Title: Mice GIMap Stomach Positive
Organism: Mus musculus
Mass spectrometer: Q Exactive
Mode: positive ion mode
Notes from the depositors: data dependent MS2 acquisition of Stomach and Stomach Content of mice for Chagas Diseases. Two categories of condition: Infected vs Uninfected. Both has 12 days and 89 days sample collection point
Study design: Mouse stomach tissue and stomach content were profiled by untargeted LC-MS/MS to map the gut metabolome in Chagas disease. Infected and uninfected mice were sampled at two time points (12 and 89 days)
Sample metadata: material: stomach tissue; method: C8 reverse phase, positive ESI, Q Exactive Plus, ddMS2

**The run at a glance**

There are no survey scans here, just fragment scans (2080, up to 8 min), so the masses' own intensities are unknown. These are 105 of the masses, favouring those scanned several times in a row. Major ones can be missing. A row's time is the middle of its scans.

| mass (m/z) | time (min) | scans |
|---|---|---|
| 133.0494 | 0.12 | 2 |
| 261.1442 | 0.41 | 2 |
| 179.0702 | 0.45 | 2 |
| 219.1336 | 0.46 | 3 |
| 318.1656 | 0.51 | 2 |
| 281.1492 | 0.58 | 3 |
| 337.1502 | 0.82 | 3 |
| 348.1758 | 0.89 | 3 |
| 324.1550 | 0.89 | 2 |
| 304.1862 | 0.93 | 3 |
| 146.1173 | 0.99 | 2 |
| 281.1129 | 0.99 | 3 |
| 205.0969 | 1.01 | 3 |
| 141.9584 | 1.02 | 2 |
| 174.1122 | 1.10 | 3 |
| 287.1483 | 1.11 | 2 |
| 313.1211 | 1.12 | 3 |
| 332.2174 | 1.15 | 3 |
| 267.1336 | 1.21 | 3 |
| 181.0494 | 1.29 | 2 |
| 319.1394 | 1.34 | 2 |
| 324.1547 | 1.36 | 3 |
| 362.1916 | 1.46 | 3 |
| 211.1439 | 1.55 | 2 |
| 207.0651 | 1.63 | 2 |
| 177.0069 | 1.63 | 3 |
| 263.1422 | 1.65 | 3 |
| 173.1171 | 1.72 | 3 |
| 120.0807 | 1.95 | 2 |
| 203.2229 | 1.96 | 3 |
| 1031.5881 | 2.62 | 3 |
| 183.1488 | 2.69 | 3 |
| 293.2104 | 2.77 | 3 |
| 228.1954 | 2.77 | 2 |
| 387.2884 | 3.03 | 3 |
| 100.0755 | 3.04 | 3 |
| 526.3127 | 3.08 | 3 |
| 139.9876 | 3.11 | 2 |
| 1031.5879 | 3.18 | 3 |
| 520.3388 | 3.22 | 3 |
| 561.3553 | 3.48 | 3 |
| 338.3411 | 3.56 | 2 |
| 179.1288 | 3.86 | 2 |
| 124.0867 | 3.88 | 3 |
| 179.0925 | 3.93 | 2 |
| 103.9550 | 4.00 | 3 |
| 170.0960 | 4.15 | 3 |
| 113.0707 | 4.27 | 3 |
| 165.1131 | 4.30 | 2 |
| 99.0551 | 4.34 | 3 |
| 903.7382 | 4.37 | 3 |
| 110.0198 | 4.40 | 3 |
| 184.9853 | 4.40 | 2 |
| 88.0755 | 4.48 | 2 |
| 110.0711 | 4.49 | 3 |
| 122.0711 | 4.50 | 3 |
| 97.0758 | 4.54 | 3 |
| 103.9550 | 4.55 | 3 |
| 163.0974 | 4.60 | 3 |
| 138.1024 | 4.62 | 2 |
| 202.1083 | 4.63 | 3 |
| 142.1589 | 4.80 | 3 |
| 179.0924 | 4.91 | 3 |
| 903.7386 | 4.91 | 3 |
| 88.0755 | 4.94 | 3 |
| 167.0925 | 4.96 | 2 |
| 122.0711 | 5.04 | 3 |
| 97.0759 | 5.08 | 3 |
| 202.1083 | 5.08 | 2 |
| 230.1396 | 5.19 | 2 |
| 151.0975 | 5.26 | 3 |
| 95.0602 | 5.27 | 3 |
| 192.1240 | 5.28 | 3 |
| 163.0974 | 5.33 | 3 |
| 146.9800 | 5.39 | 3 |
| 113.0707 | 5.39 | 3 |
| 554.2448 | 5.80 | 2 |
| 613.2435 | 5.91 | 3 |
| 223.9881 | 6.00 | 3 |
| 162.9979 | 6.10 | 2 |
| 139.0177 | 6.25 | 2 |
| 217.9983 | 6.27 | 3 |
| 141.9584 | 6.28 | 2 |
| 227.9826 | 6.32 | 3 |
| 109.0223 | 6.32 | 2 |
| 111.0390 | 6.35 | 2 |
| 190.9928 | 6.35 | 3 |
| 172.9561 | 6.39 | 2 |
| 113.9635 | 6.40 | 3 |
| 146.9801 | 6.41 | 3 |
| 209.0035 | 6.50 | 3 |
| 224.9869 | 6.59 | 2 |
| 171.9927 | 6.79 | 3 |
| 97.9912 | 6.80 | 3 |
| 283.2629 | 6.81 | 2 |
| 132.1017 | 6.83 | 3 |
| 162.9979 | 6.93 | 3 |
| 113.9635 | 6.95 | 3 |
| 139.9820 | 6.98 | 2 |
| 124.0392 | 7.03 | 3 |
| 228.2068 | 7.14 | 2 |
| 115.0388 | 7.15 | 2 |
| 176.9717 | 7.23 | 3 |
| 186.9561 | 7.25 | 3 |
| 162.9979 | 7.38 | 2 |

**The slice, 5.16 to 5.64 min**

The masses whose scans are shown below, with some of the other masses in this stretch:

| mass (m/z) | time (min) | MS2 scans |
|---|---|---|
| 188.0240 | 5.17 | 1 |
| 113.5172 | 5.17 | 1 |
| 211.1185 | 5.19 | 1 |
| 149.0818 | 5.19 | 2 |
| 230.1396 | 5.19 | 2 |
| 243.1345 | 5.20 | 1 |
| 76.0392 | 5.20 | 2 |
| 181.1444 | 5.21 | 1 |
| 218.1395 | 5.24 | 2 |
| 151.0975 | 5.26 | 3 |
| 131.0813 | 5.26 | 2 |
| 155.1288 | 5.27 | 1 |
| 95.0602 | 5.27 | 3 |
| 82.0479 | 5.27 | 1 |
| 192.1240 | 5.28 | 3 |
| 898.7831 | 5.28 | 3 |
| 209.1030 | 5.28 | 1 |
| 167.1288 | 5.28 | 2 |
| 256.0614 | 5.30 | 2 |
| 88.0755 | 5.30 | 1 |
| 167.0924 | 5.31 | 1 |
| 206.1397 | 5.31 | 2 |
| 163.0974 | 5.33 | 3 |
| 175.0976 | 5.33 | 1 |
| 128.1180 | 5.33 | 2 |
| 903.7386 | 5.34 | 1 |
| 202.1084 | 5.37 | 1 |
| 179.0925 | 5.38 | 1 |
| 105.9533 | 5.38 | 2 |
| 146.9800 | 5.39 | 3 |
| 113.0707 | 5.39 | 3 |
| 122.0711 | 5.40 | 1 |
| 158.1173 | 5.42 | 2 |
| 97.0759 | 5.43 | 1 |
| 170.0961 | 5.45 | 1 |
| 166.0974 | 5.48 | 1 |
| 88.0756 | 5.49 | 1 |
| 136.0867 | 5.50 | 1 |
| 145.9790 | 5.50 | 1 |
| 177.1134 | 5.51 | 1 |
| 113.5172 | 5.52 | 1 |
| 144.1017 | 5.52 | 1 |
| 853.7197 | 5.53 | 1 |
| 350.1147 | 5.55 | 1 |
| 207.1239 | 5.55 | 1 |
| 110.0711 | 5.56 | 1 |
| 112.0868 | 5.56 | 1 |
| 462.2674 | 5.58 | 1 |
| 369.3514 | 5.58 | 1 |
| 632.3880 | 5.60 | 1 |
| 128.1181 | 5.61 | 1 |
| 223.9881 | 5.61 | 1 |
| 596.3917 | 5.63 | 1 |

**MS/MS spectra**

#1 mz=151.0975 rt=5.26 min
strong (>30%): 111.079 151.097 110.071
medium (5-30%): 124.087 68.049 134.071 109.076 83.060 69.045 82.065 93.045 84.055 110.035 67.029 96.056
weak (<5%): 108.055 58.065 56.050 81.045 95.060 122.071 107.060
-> Ion formula C7H11N4+; adduct and structure open.
Peaks: m/z 56.050 C3H6N+ (loss of C4H5N3); m/z 58.065 C3H8N+ (loss of C4H3N3); m/z 67.029 C3H3N2+ (loss of C4H8N2); m/z 68.049 C4H6N+ (loss of C3H5N3); m/z 69.045 C3H5N2+ (loss of C4H6N2); m/z 81.045 C4H5N2+ (loss of C3H6N2); m/z 82.065 C5H8N+ (loss of C2H3N3); m/z 83.060 C4H7N2+ (loss of C3H4N2); m/z 84.055 C3H6N3+ (loss of C4H5N); m/z 93.045 C5H5N2+ (loss of C2H6N2); m/z 95.060 C5H7N2+ (loss of C2H4N2); m/z 96.056 C4H6N3+ (loss of C3H5N); m/z 108.055 C5H6N3+ (loss of C2H5N); m/z 109.076 C6H9N2+ (loss of CH2N2); m/z 110.071 C5H8N3+ (loss of C2H3N); m/z 124.087 C6H10N3+ (loss of HCN); m/z 134.071 C7H8N3+ (loss of NH3); m/z 151.097 C7H11N4+ precursor

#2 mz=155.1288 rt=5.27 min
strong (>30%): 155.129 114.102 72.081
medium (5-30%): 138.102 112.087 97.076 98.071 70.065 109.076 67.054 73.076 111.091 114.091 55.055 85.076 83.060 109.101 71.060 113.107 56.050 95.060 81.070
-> Ion formula C7H15N4+; adduct and structure open.
Peaks: m/z 55.055 C4H7+; m/z 56.050 C3H6N+ (loss of C4H9N3); m/z 67.054 C5H7+ (loss of C2H8N4); m/z 70.065 C4H8N+ (loss of C3H7N3); m/z 71.060 C3H7N2+ (loss of C4H8N2); m/z 72.081 C4H10N+ (loss of C3H5N3); m/z 73.076 C3H9N2+ (loss of C4H6N2); m/z 83.060 C4H7N2+ (loss of C3H8N2); m/z 85.076 C4H9N2+ (loss of C3H6N2); m/z 95.060 C5H7N2+ (loss of C2H8N2); m/z 97.076 C5H9N2+ (loss of C2H6N2); m/z 98.071 C4H8N3+ (loss of C3H7N); m/z 109.076 C6H9N2+ (loss of CH6N2); m/z 111.091 C6H11N2+ (loss of CH4N2); m/z 112.087 C5H10N3+ (loss of C2H5N); m/z 113.107 C6H13N2+ (loss of CH2N2); m/z 114.102 C5H12N3+ (loss of C2H3N); m/z 138.102 C7H12N3+ (loss of NH3); m/z 155.129 C7H15N4+ precursor

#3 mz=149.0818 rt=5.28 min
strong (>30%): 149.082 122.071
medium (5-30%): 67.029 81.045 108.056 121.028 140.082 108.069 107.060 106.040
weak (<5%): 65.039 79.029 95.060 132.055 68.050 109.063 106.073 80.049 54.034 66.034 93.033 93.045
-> Ion formula C7H9N4+; adduct and structure open.
Peaks: m/z 54.034 C3H4N+ (loss of C4H5N3); m/z 65.039 C5H5+ (loss of C2H4N4); m/z 66.034 C4H4N+ (loss of C3H5N3); m/z 67.029 C3H3N2+ (loss of C4H6N2); m/z 68.050 C4H6N+ (loss of C3H3N3); m/z 79.029 C4H3N2+ (loss of C3H6N2); m/z 80.049 C5H6N+ (loss of C2H3N3); m/z 81.045 C4H5N2+ (loss of C3H4N2); m/z 95.060 C5H7N2+ (loss of C2H2N2); m/z 106.040 C5H4N3+ (loss of C2H5N); m/z 107.060 C6H7N2+ (loss of CH2N2); m/z 108.056 C5H6N3+ (loss of C2H3N); m/z 108.069 C6H8N2+•; m/z 109.063 C5H7N3+•; m/z 122.071 C6H8N3+ (loss of HCN); m/z 132.055 C7H6N3+ (loss of NH3); m/z 149.082 C7H9N4+ precursor

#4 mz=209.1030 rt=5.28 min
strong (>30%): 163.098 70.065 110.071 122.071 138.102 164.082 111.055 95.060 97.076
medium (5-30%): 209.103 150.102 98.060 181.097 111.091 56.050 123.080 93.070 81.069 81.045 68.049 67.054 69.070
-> Ion formula C9H13N4O2+; adduct and structure open.
Ranked candidates for C9H14N4O3 [M+H-H2O]+: 22% Carnosine, NCCC(=O)NC(Cc1cnc[nH]1)C(=O)O; 78% something else
Peaks: m/z 56.050 C3H6N+; m/z 67.054 C5H7+; m/z 68.049 C4H6N+; m/z 69.070 C5H9+; m/z 70.065 C4H8N+; m/z 81.045 C4H5N2+; m/z 81.069 C6H9+; m/z 93.070 C7H9+; m/z 95.060 C5H7N2+; m/z 97.076 C5H9N2+; m/z 98.060 C5H8NO+; m/z 110.071 C5H8N3+ (loss of C4H5NO2); m/z 111.055 C5H7N2O+ (loss of C4H6N2O); m/z 111.091 C6H11N2+ (loss of C3H2N2O2); m/z 122.071 C6H8N3+ (loss of C3H5NO2); m/z 138.102 C7H12N3+ (loss of C2HNO2); m/z 150.102 C8H12N3+ (loss of CHNO2); m/z 163.098 C8H11N4+ (loss of CH2O2); m/z 164.082 C8H10N3O+ (loss of CH3NO); m/z 209.103 C9H13N4O2+ precursor

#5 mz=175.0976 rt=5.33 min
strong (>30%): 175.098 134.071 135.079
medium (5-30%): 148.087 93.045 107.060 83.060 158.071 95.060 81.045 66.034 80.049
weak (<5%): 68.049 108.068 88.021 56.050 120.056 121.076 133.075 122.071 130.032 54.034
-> Ion formula C9H11N4+; adduct and structure open.
Peaks: m/z 54.034 C3H4N+; m/z 56.050 C3H6N+; m/z 66.034 C4H4N+; m/z 68.049 C4H6N+; m/z 80.049 C5H6N+ (loss of C4H5N3); m/z 81.045 C4H5N2+ (loss of C5H6N2); m/z 83.060 C4H7N2+ (loss of C5H4N2); m/z 93.045 C5H5N2+ (loss of C4H6N2); m/z 95.060 C5H7N2+ (loss of C4H4N2); m/z 107.060 C6H7N2+ (loss of C3H4N2); m/z 120.056 C6H6N3+ (loss of C3H5N); m/z 121.076 C7H9N2+ (loss of C2H2N2); m/z 122.071 C6H8N3+ (loss of C3H3N); m/z 133.075 C8H9N2+ (loss of CH2N2); m/z 134.071 C7H8N3+ (loss of C2H3N); m/z 135.079 C7H9N3+•; m/z 148.087 C8H10N3+ (loss of HCN); m/z 158.071 C9H8N3+ (loss of NH3); m/z 175.098 C9H11N4+ precursor

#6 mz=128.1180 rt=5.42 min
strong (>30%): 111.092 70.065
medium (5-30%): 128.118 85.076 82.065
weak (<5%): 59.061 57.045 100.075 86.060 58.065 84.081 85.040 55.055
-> Likely formula C6H13N3 ([M+H]+, ion C6H14N3+).
Ranked candidates for C6H13N3 [M+H]+: 23% 2-(2-methyl-4,5-dihydroimidazol-1-yl)ethanamine, CC1=NCCN1CCN; 6% (2-methyl-1,4,5,6-tetrahydropyrimidin-6-yl)methanamine, CC1=NCCC(CN)N1; 4% 2,6-dimethyl-1,4,5,6-tetrahydropyrimidin-4-amine, CC1=NC(N)CC(C)N1; 67% something else
Peaks: m/z 57.045 C2H5N2+ (loss of C4H9N); m/z 59.061 C2H7N2+ (loss of C4H7N); m/z 70.065 C4H8N+ (loss of C2H6N2); m/z 82.065 C5H8N+ (loss of CH6N2); m/z 85.076 C4H9N2+ (loss of C2H5N); m/z 111.092 C6H11N2+ (loss of NH3); m/z 128.118 C6H14N3+ precursor

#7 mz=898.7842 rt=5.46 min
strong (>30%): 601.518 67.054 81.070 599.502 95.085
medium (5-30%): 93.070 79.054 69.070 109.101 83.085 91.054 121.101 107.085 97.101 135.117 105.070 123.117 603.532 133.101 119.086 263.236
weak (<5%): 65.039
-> triacylglycerol; TG 54:5; C57H100O6; [M+NH4]+.
Peaks: m/z 65.039 C5H5+; m/z 67.054 C5H7+; m/z 69.070 C5H9+; m/z 79.054 C6H7+; m/z 81.070 C6H9+; m/z 83.085 C6H11+; m/z 91.054 C7H7+; m/z 93.070 C7H9+; m/z 95.085 C7H11+; m/z 97.101 C7H13+; m/z 105.070 C8H9+; m/z 107.085 C8H11+; m/z 109.101 C8H13+; m/z 119.086 C9H11+; m/z 121.101 C9H13+; m/z 123.117 C9H15+; m/z 133.101 C10H13+; m/z 135.117 C10H15+; m/z 263.236 C18H31O+; m/z 599.502 C39H67O4+; m/z 601.518 C39H69O4+; m/z 603.532 C39H71O4+

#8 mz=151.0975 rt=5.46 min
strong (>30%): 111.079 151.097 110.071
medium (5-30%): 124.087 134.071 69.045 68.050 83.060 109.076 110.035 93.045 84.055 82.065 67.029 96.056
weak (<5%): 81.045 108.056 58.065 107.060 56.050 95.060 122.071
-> Ion formula C7H11N4+; adduct and structure open.
Peaks: m/z 58.065 C3H8N+ (loss of C4H3N3); m/z 67.029 C3H3N2+ (loss of C4H8N2); m/z 68.050 C4H6N+ (loss of C3H5N3); m/z 69.045 C3H5N2+ (loss of C4H6N2); m/z 81.045 C4H5N2+ (loss of C3H6N2); m/z 82.065 C5H8N+ (loss of C2H3N3); m/z 83.060 C4H7N2+ (loss of C3H4N2); m/z 84.055 C3H6N3+ (loss of C4H5N); m/z 93.045 C5H5N2+ (loss of C2H6N2); m/z 96.056 C4H6N3+ (loss of C3H5N); m/z 108.056 C5H6N3+ (loss of C2H5N); m/z 109.076 C6H9N2+ (loss of CH2N2); m/z 110.071 C5H8N3+ (loss of C2H3N); m/z 124.087 C6H10N3+ (loss of HCN); m/z 134.071 C7H8N3+ (loss of NH3); m/z 151.097 C7H11N4+ precursor

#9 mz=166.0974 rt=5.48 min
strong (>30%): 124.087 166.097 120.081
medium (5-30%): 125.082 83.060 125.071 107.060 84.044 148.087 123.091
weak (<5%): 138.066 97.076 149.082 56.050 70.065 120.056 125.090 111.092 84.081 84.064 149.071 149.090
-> Ion formula C8H12N3O+; adduct and structure open.
Peaks: m/z 56.050 C3H6N+; m/z 70.065 C4H8N+ (loss of C4H4N2O); m/z 83.060 C4H7N2+ (loss of C4H5NO); m/z 84.044 C4H6NO+ (loss of C4H6N2); m/z 97.076 C5H9N2+ (loss of C3H3NO); m/z 107.060 C6H7N2+ (loss of C2H5NO); m/z 120.056 C6H6N3+ (loss of C2H6O); m/z 123.091 C7H11N2+ (loss of HNCO); m/z 124.087 C6H10N3+ (loss of C2H2O); m/z 125.071 C6H9N2O+ (loss of C2H3N); m/z 138.066 C6H8N3O+ (loss of C2H4); m/z 148.087 C8H10N3+ (loss of H2O); m/z 166.097 C8H12N3O+ precursor

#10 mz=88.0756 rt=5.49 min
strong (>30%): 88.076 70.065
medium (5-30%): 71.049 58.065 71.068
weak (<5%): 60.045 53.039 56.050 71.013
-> Likely formula C4H9NO ([M+H]+, ion C4H10NO+).
Ranked candidates for C4H9NO [M+H]+: 9% 2-(1-Aziridinyl)ethanol, OCCN1CC1; 4% pyrrolidin-3-ol, OC1CCNC1; 87% something else
Peaks: m/z 53.039 C4H5+ (loss of H2O + NH3); m/z 58.065 C3H8N+ (loss of CH2O); m/z 60.045 C2H6NO+ (loss of C2H4); m/z 70.065 C4H8N+ (loss of H2O); m/z 71.049 C4H7O+ (loss of NH3); m/z 88.076 C4H10NO+ precursor

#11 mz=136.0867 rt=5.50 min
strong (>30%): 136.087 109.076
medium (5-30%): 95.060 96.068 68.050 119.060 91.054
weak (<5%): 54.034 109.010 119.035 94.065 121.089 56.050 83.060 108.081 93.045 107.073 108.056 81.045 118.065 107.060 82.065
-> Ion formula C7H10N3+; adduct and structure open.
Peaks: m/z 54.034 C3H4N+ (loss of C4H6N2); m/z 56.050 C3H6N+ (loss of C4H4N2); m/z 68.050 C4H6N+ (loss of C3H4N2); m/z 81.045 C4H5N2+ (loss of C3H5N); m/z 82.065 C5H8N+ (loss of C2H2N2); m/z 83.060 C4H7N2+ (loss of C3H3N); m/z 93.045 C5H5N2+ (loss of C2H5N); m/z 94.065 C6H8N+ (loss of CH2N2); m/z 95.060 C5H7N2+ (loss of C2H3N); m/z 107.060 C6H7N2+ (loss of CH3N); m/z 108.056 C5H6N3+ (loss of C2H4); m/z 109.076 C6H9N2+ (loss of HCN); m/z 119.060 C7H7N2+ (loss of NH3); m/z 136.087 C7H10N3+ precursor

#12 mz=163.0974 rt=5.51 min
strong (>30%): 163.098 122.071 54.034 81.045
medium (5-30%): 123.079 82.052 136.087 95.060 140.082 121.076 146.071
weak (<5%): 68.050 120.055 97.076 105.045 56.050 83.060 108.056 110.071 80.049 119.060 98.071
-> Ion formula C8H11N4+; adduct and structure open.
Peaks: m/z 54.034 C3H4N+; m/z 56.050 C3H6N+; m/z 68.050 C4H6N+ (loss of C4H5N3); m/z 81.045 C4H5N2+ (loss of C4H6N2); m/z 83.060 C4H7N2+ (loss of C4H4N2); m/z 95.060 C5H7N2+ (loss of C3H4N2); m/z 97.076 C5H9N2+ (loss of C3H2N2); m/z 105.045 C6H5N2+ (loss of C2H6N2); m/z 108.056 C5H6N3+ (loss of C3H5N); m/z 120.055 C6H6N3+ (loss of C2H5N); m/z 121.076 C7H9N2+ (loss of CH2N2); m/z 122.071 C6H8N3+ (loss of C2H3N); m/z 123.079 C6H9N3+•; m/z 136.087 C7H10N3+ (loss of HCN); m/z 146.071 C8H8N3+ (loss of NH3); m/z 163.098 C8H11N4+ precursor

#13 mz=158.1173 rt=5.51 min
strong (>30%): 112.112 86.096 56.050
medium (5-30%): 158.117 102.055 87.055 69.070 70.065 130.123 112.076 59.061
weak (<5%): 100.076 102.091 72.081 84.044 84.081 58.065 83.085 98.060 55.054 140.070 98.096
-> Likely formula C8H15NO2 ([M+H]+, ion C8H16NO2+).
Ranked candidates for C8H15NO2 [M+H]+: 13% 2-(ethenylamino)-4-methylpentanoic acid, C=CNC(CC(C)C)C(=O)O; 4% 2-methyl-4-(2-methylpropyl)-1,3-oxazolidin-5-one, CC(C)CC1NC(C)OC1=O; 83% something else
Peaks: m/z 56.050 C3H6N+; m/z 69.070 C5H9+ (loss of C3H7NO2); m/z 70.065 C4H8N+ (loss of C4H8O2); m/z 86.096 C5H12N+ (loss of C3H4O2); m/z 100.076 C5H10NO+ (loss of C3H6O); m/z 102.055 C4H8NO2+ (loss of C4H8); m/z 112.076 C6H10NO+ (loss of C2H6O); m/z 112.112 C7H14N+ (loss of CH2O2); m/z 130.123 C7H16NO+ (loss of CO); m/z 158.117 C8H16NO2+ precursor

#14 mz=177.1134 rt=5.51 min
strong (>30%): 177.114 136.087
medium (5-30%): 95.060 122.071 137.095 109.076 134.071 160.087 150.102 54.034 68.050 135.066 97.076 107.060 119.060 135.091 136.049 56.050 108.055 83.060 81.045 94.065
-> Ion formula C9H13N4+; adduct and structure open.
Peaks: m/z 54.034 C3H4N+; m/z 56.050 C3H6N+; m/z 68.050 C4H6N+; m/z 81.045 C4H5N2+ (loss of C5H8N2); m/z 83.060 C4H7N2+ (loss of C5H6N2); m/z 94.065 C6H8N+ (loss of C3H5N3); m/z 95.060 C5H7N2+ (loss of C4H6N2); m/z 97.076 C5H9N2+ (loss of C4H4N2); m/z 107.060 C6H7N2+ (loss of C3H6N2); m/z 108.055 C5H6N3+ (loss of C4H7N); m/z 109.076 C6H9N2+ (loss of C3H4N2); m/z 119.060 C7H7N2+ (loss of C2H6N2); m/z 122.071 C6H8N3+ (loss of C3H5N); m/z 134.071 C7H8N3+ (loss of C2H5N); m/z 135.066 C6H7N4+ (loss of C3H6); m/z 135.091 C8H11N2+ (loss of CH2N2); m/z 136.087 C7H10N3+ (loss of C2H3N); m/z 137.095 C7H11N3+•; m/z 150.102 C8H12N3+ (loss of HCN); m/z 160.087 C9H10N3+ (loss of NH3); m/z 177.114 C9H13N4+ precursor

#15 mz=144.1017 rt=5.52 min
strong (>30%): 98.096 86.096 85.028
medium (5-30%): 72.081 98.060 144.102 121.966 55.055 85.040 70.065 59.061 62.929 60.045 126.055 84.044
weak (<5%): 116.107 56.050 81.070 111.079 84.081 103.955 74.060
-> Ion formula C7H14NO2+; adduct and structure open.
Peaks: m/z 55.055 C4H7+ (loss of C3H7NO2); m/z 56.050 C3H6N+ (loss of C4H8O2); m/z 60.045 C2H6NO+ (loss of C5H8O); m/z 70.065 C4H8N+ (loss of C3H6O2); m/z 72.081 C4H10N+ (loss of C3H4O2); m/z 81.070 C6H9+ (loss of CH5NO2); m/z 84.044 C4H6NO+ (loss of C3H8O); m/z 85.028 C4H5O2+ (loss of C3H9N); m/z 86.096 C5H12N+ (loss of C2H2O2); m/z 98.060 C5H8NO+ (loss of C2H6O); m/z 98.096 C6H12N+ (loss of CH2O2); m/z 116.107 C6H14NO+ (loss of CO); m/z 144.102 C7H14NO2+ precursor

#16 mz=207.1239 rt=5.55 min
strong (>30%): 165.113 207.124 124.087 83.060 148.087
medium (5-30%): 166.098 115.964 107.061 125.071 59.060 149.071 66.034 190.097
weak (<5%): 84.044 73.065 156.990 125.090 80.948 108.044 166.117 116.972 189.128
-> Likely formula C10H14N4O ([M+H]+, ion C10H15N4O+).
Peaks: m/z 59.060 C2H7N2+; m/z 66.034 C4H4N+; m/z 83.060 C4H7N2+; m/z 107.061 C6H7N2+; m/z 124.087 C6H10N3+ (loss of C4H5NO); m/z 125.071 C6H9N2O+ (loss of C4H6N2); m/z 148.087 C8H10N3+ (loss of C2H5NO); m/z 149.071 C8H9N2O+ (loss of C2H6N2); m/z 165.113 C8H13N4+ (loss of C2H2O); m/z 166.098 C8H12N3O+ (loss of C2H3N); m/z 190.097 C10H12N3O+ (loss of NH3); m/z 207.124 C10H15N4O+ precursor

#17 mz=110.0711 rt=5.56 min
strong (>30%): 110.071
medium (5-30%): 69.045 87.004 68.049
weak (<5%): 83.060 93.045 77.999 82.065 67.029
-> Ion formula C5H8N3+; adduct and structure open.
Peaks: m/z 67.029 C3H3N2+ (loss of C2H5N); m/z 68.049 C4H6N+ (loss of CH2N2); m/z 69.045 C3H5N2+ (loss of C2H3N); m/z 83.060 C4H7N2+ (loss of HCN); m/z 93.045 C5H5N2+ (loss of NH3); m/z 110.071 C5H8N3+ precursor

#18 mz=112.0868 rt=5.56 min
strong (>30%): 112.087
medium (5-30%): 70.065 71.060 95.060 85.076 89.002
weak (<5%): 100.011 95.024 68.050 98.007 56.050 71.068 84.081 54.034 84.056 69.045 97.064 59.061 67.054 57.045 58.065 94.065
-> Ion formula C5H10N3+; adduct and structure open.
Peaks: m/z 54.034 C3H4N+ (loss of C2H6N2); m/z 56.050 C3H6N+ (loss of C2H4N2); m/z 57.045 C2H5N2+ (loss of C3H5N); m/z 58.065 C3H8N+ (loss of C2H2N2); m/z 59.061 C2H7N2+ (loss of C3H3N); m/z 68.050 C4H6N+ (loss of CH4N2); m/z 69.045 C3H5N2+ (loss of C2H5N); m/z 70.065 C4H8N+ (loss of CH2N2); m/z 71.060 C3H7N2+ (loss of C2H3N); m/z 84.056 C3H6N3+ (loss of C2H4); m/z 85.076 C4H9N2+ (loss of HCN); m/z 95.060 C5H7N2+ (loss of NH3); m/z 112.087 C5H10N3+ precursor

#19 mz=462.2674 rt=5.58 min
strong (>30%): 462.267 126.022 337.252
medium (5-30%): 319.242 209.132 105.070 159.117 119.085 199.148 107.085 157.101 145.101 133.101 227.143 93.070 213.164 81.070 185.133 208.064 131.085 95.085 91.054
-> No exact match. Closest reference: Taurocholic acid, CC(CCC(=O)NCCS(=O)(=O)O)C1CCC2C3C(O)CC4CC(O)CCC4(C)C3CC(O)C12C ([M+H-2H2O]+ 480.2778), shifted by -18.0106 (-H2O). 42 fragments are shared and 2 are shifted. That gives C26H40NO4S+.
Peaks: m/z 81.070 C6H9+; m/z 91.054 C7H7+; m/z 93.070 C7H9+; m/z 95.085 C7H11+; m/z 105.070 C8H9+; m/z 107.085 C8H11+; m/z 119.085 C9H11+; m/z 126.022 C2H8NO3S+; m/z 131.085 C10H11+; m/z 133.101 C10H13+; m/z 145.101 C11H13+; m/z 157.101 C12H13+; m/z 159.117 C12H15+; m/z 185.133 C14H17+; m/z 199.148 C15H19+; m/z 208.064 C7H14NO4S+; m/z 209.132 C16H17+; m/z 213.164 C16H21+; m/z 319.242 C24H31+; m/z 337.252 C24H33O+; m/z 462.267 C26H40NO4S+ precursor

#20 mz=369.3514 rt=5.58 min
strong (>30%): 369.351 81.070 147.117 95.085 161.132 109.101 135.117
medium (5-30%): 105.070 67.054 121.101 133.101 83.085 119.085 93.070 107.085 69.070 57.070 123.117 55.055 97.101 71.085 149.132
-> Ion formula C27H45+; adduct and structure open.
Peaks: m/z 55.055 C4H7+; m/z 57.070 C4H9+; m/z 67.054 C5H7+; m/z 69.070 C5H9+; m/z 71.085 C5H11+; m/z 81.070 C6H9+; m/z 83.085 C6H11+; m/z 93.070 C7H9+; m/z 95.085 C7H11+; m/z 97.101 C7H13+; m/z 105.070 C8H9+; m/z 107.085 C8H11+; m/z 109.101 C8H13+; m/z 119.085 C9H11+; m/z 121.101 C9H13+; m/z 123.117 C9H15+; m/z 133.101 C10H13+; m/z 135.117 C10H15+; m/z 147.117 C11H15+; m/z 149.132 C11H17+; m/z 161.132 C12H17+; m/z 369.351 C27H45+ precursor

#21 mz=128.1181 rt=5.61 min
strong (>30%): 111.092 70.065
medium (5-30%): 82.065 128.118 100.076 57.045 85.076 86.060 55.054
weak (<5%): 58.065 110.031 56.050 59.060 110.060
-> Likely formula C6H13N3 ([M+H]+, ion C6H14N3+).
Ranked candidates for C6H13N3 [M+H]+: 23% 2-(2-methyl-4,5-dihydroimidazol-1-yl)ethanamine, CC1=NCCN1CCN; 6% (2-methyl-1,4,5,6-tetrahydropyrimidin-6-yl)methanamine, CC1=NCCC(CN)N1; 4% 2,6-dimethyl-1,4,5,6-tetrahydropyrimidin-4-amine, CC1=NC(N)CC(C)N1; 67% something else
Peaks: m/z 55.054 C4H7+ (loss of C2H7N3); m/z 57.045 C2H5N2+ (loss of C4H9N); m/z 58.065 C3H8N+ (loss of C3H6N2); m/z 70.065 C4H8N+ (loss of C2H6N2); m/z 82.065 C5H8N+ (loss of CH6N2); m/z 85.076 C4H9N2+ (loss of C2H5N); m/z 111.092 C6H11N2+ (loss of NH3); m/z 128.118 C6H14N3+ precursor

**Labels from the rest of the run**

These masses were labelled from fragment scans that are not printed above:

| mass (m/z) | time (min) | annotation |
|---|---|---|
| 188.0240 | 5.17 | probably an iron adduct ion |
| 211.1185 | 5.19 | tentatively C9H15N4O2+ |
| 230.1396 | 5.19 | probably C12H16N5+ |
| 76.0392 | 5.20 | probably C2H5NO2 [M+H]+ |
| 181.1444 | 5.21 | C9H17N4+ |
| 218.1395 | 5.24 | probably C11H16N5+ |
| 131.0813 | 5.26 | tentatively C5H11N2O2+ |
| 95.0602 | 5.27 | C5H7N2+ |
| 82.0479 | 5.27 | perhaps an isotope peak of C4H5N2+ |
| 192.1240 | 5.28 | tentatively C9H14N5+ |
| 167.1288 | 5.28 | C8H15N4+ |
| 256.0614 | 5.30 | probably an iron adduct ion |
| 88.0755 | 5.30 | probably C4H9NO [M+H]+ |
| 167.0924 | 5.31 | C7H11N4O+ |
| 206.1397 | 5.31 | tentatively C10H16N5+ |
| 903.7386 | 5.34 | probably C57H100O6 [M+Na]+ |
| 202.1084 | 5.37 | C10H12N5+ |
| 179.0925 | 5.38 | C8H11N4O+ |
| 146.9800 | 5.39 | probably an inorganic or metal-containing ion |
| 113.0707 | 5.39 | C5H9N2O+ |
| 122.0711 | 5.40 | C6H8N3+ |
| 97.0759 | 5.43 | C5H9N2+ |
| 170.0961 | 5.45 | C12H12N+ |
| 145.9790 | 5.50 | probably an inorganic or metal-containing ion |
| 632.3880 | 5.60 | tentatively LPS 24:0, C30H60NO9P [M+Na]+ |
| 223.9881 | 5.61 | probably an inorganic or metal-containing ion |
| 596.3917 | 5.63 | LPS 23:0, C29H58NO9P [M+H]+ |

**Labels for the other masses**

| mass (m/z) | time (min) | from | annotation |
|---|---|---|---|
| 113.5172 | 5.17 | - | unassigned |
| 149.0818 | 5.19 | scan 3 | C7H9N4+ |
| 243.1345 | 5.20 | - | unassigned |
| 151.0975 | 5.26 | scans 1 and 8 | C7H11N4+ |
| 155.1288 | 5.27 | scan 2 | C7H15N4+ |
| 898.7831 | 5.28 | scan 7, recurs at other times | TG 54:5, C57H100O6 [M+NH4]+ (perhaps background, or a peak's tail) |
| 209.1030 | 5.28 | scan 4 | C9H13N4O2+ |
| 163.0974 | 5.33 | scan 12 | C8H11N4+ |
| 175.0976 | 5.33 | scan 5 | C9H11N4+ |
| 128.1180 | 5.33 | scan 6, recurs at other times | probably C6H13N3 [M+H]+ (perhaps background, or a peak's tail) |
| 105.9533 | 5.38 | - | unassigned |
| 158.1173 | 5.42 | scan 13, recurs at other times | probably C8H15NO2 [M+H]+ (perhaps background, or a peak's tail) |
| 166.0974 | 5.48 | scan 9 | C8H12N3O+ |
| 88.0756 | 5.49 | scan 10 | probably C4H9NO [M+H]+ |
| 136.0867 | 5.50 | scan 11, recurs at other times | C7H10N3+ (perhaps background, or a peak's tail) |
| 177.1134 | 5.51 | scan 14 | C9H13N4+ |
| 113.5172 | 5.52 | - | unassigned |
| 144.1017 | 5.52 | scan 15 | C7H14NO2+ |
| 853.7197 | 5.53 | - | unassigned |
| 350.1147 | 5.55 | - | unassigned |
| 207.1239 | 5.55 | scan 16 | probably C10H14N4O [M+H]+ |
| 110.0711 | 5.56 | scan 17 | C5H8N3+ |
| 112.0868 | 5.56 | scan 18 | C5H10N3+ |
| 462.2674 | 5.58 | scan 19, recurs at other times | C26H40NO4S+ (perhaps background, or a peak's tail) |
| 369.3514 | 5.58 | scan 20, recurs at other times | C27H45+ (perhaps background, or a peak's tail) |
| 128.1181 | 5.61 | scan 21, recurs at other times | probably C6H13N3 [M+H]+ (perhaps background, or a peak's tail) |